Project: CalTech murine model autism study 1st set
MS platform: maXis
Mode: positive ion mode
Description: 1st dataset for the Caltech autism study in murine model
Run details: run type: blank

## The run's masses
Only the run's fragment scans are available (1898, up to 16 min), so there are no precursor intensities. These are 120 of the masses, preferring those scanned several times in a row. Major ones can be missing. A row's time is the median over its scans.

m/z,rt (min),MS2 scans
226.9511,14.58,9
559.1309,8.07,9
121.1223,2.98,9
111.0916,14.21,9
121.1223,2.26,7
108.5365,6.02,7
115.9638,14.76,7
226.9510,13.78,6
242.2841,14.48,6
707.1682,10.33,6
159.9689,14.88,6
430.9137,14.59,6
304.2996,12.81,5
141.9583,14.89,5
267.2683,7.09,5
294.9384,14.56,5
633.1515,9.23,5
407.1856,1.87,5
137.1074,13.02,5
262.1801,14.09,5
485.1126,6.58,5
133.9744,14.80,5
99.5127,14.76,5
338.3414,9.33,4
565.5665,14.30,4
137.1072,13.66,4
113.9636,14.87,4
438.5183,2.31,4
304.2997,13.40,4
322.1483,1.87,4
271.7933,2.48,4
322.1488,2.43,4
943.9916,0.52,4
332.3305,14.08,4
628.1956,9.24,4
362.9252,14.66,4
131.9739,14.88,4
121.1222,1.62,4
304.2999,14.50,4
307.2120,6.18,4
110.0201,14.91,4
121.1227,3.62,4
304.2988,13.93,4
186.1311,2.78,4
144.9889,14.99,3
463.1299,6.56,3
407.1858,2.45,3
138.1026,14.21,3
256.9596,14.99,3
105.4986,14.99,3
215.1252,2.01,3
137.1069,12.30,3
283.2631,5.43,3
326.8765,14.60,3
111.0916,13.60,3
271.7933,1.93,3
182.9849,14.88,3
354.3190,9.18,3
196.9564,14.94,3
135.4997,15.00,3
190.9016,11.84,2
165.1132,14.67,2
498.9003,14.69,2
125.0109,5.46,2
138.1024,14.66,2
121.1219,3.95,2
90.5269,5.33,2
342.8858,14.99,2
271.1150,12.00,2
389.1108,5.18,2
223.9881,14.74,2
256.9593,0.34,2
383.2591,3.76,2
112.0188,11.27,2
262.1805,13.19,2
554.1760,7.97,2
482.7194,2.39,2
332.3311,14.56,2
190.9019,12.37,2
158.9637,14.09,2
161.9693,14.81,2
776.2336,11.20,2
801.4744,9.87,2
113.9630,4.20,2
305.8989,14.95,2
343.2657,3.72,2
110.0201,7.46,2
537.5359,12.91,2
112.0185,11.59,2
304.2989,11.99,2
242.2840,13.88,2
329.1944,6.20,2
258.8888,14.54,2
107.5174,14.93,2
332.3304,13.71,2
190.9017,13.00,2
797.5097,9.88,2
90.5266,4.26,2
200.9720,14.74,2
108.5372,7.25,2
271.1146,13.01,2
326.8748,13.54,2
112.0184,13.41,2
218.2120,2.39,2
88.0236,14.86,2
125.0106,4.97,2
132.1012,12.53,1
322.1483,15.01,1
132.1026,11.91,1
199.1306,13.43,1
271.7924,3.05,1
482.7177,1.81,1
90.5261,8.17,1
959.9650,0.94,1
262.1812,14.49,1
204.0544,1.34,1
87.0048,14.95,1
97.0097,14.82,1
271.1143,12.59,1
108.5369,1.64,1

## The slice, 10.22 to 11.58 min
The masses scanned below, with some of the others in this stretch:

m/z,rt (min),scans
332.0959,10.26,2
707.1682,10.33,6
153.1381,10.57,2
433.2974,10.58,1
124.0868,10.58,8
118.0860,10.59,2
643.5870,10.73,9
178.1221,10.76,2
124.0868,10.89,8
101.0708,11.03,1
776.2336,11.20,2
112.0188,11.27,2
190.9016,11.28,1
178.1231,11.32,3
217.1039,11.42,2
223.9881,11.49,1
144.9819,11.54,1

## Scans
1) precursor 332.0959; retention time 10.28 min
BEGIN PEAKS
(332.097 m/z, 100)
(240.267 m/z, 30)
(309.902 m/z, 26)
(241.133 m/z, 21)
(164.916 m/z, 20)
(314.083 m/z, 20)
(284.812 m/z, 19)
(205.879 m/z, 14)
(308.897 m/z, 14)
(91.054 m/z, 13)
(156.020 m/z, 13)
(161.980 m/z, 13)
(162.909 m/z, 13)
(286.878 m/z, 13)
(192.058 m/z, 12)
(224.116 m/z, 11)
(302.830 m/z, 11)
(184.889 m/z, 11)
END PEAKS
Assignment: Precursor loses H2O to 314.083. Fragments with one fitting formula: 91.054 C7H7+. Often a marker: 91.054 (benzyl or tropylium); isomers are possible.

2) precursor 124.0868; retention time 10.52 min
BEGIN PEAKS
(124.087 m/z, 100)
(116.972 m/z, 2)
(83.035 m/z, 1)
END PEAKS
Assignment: The ion is C6H10N3+. A better scan would help confirm this.

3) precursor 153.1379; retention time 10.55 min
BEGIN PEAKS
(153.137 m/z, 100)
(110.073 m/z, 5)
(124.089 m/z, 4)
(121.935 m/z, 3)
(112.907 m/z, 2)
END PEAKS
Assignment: Best ion formula, uncertain: C9H17N2+. A better scan would help confirm this.

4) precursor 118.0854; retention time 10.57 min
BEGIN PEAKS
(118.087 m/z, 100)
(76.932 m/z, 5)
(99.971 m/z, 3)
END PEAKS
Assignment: Best ion formula, uncertain: C5H12NO2+. A better scan would help confirm this.

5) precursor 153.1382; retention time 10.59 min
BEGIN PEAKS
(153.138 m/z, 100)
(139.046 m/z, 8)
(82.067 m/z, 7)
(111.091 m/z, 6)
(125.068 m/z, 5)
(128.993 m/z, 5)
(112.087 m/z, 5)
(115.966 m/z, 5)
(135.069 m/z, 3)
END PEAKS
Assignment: Best ion formula, uncertain: C9H17N2+.

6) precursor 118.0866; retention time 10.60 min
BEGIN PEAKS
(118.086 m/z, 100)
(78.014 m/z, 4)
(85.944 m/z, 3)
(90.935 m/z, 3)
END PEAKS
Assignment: Best ion formula, uncertain: C5H12NO2+. A better scan would help confirm this.

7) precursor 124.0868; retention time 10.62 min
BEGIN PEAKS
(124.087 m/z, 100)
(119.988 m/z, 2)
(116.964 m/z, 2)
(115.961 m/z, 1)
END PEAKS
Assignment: Best ion formula, uncertain: C6H10N3+.

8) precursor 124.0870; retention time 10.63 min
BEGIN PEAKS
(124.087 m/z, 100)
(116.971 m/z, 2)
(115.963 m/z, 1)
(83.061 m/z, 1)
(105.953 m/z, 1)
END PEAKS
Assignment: Best ion formula, uncertain: C6H10N3+. A better scan would help confirm this.

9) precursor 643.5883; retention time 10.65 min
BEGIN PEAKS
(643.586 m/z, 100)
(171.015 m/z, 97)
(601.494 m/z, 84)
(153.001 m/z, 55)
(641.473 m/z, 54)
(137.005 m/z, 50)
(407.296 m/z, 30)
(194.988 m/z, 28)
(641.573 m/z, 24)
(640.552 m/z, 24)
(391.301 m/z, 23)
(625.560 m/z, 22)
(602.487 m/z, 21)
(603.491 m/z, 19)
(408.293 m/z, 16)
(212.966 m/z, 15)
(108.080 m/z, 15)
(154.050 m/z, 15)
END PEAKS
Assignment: Fragments with one fitting formula: 154.050 C7H8NO3+, 108.080 C7H10N+.

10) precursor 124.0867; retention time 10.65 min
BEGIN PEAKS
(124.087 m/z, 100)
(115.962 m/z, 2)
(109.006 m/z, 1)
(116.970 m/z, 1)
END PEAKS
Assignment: Likely formula C6H9N3 ([M+H]+, ion C6H10N3+).

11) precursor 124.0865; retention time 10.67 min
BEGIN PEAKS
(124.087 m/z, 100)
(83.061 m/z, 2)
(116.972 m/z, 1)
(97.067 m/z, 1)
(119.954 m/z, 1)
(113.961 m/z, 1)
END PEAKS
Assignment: The ion is C6H10N3+. A better scan would help confirm this.

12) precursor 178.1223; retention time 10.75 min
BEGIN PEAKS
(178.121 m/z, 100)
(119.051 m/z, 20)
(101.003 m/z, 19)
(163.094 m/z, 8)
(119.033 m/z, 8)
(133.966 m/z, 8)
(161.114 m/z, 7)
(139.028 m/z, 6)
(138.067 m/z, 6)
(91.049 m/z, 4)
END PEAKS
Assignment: The ion is C11H16NO+. A better scan would help confirm this.

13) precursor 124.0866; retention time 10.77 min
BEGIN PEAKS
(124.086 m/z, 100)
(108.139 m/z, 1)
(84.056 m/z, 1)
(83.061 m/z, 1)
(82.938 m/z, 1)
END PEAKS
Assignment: The ion is C6H10N3+.
Peak formulas, by exact mass:
m/z 83.061 C4H7N2+
m/z 84.056 C3H6N3+
m/z 124.086 C6H10N3+ precursor

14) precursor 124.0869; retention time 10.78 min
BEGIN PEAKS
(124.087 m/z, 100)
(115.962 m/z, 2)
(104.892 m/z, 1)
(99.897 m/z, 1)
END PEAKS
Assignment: Best ion formula, uncertain: C6H10N3+.

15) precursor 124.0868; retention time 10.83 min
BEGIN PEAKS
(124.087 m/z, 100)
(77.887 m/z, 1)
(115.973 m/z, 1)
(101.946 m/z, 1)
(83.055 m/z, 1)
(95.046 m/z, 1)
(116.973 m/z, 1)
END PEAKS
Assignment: The ion is C6H10N3+. A better scan would help confirm this.

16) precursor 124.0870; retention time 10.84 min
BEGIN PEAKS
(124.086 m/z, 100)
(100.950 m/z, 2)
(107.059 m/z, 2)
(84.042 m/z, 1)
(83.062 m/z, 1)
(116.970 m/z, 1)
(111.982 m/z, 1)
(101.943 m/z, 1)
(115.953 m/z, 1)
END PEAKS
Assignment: Best ion formula, uncertain: C6H10N3+.

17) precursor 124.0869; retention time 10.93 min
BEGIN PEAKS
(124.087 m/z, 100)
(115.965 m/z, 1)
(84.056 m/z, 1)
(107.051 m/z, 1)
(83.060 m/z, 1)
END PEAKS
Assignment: The ion is C6H10N3+.

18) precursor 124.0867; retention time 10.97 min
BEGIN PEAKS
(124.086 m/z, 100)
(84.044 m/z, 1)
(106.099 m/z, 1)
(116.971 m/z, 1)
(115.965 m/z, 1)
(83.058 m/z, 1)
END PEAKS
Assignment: Best ion formula, uncertain: C6H10N3+.

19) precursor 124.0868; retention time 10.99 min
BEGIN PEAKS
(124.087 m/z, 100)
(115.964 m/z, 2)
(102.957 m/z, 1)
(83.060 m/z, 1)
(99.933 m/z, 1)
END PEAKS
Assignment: Best ion formula, uncertain: C6H10N3+.

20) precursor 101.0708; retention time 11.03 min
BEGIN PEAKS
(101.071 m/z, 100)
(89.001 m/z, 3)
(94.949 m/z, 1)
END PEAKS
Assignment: Best ion formula, uncertain: C4H9N2O+. A better scan would help confirm this.

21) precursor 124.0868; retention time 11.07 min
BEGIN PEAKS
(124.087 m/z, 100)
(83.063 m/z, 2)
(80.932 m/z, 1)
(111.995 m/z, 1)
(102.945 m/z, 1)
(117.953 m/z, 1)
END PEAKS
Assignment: Best ion formula, uncertain: C6H10N3+.

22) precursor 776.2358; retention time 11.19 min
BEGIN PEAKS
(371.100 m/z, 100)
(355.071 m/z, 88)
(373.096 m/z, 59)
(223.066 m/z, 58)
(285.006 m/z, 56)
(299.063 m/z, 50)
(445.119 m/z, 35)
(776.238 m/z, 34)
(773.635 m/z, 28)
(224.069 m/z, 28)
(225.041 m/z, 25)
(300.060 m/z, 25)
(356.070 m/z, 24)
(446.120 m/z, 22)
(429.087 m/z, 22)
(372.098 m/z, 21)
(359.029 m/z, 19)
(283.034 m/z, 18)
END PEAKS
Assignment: Reads as siloxane background ion. A better scan would help confirm this.

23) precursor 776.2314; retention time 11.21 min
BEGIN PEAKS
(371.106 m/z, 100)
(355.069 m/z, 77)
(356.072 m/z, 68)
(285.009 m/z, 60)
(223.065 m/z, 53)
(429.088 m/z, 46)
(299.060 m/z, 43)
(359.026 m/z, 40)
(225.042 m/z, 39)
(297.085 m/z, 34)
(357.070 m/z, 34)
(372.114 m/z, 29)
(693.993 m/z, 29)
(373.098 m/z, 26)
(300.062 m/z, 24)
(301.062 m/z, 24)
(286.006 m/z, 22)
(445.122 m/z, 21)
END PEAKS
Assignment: Reads as siloxane background ion. A better scan would help confirm this.

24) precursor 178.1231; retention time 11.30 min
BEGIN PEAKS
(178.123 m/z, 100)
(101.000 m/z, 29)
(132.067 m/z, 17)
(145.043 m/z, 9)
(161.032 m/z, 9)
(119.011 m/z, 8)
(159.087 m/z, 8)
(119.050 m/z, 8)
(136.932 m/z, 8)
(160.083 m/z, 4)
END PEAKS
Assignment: The ion is C11H16NO+. A better scan would help confirm this.

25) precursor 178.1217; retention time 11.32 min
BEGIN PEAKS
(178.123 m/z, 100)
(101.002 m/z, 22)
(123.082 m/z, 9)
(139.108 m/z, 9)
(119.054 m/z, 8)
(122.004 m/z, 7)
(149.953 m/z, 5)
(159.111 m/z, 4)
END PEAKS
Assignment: Best ion formula, uncertain: C11H16NO+. A better scan would help confirm this.

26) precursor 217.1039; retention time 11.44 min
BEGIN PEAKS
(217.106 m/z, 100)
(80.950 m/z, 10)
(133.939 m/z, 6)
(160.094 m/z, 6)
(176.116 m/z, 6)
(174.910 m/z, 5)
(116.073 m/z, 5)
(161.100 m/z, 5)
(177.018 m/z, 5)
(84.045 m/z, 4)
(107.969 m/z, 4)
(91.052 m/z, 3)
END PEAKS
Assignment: Reads as inorganic or metal-containing ion. A better scan would help confirm this.

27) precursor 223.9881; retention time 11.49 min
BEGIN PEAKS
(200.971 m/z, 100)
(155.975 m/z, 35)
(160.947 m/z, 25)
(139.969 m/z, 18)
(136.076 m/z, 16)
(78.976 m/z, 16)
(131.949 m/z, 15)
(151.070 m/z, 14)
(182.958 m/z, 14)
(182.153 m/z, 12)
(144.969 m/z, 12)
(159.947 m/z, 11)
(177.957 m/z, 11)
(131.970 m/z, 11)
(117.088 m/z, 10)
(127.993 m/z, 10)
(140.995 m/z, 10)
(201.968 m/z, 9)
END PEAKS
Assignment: Unassigned.

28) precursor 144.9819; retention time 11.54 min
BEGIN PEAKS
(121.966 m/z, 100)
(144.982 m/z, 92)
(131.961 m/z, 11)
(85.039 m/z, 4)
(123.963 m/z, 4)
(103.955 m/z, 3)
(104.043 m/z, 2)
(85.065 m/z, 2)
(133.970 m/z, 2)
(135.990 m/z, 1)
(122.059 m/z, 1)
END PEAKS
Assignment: Reads as inorganic or metal-containing ion.

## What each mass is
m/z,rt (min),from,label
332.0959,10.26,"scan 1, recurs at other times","no label (perhaps background, or a peak's tail)"
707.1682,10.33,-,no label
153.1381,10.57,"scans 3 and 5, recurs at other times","tentatively C9H17N2+ (perhaps background, or a peak's tail)"
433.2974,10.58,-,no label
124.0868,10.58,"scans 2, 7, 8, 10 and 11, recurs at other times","probably C6H9N3 [M+H]+ (perhaps background, or a peak's tail)"
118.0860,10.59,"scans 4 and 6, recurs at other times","tentatively C5H12NO2+ (perhaps background, or a peak's tail)"
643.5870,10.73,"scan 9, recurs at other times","no label (perhaps background, or a peak's tail)"
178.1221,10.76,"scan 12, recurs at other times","probably C11H16NO+ (perhaps background, or a peak's tail)"
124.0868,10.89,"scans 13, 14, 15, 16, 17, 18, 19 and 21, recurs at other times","C6H10N3+ (perhaps background, or a peak's tail)"
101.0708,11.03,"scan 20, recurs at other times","tentatively C4H9N2O+ (perhaps background, or a peak's tail)"
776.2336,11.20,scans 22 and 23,probably a siloxane background ion
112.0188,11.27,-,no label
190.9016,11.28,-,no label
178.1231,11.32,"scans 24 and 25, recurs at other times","probably C11H16NO+ (perhaps background, or a peak's tail)"
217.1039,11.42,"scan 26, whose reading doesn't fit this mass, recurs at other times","no label (perhaps background, or a peak's tail)"
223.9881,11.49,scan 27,no label
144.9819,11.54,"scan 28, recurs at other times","probably an inorganic or metal-containing ion (perhaps background, or a peak's tail)"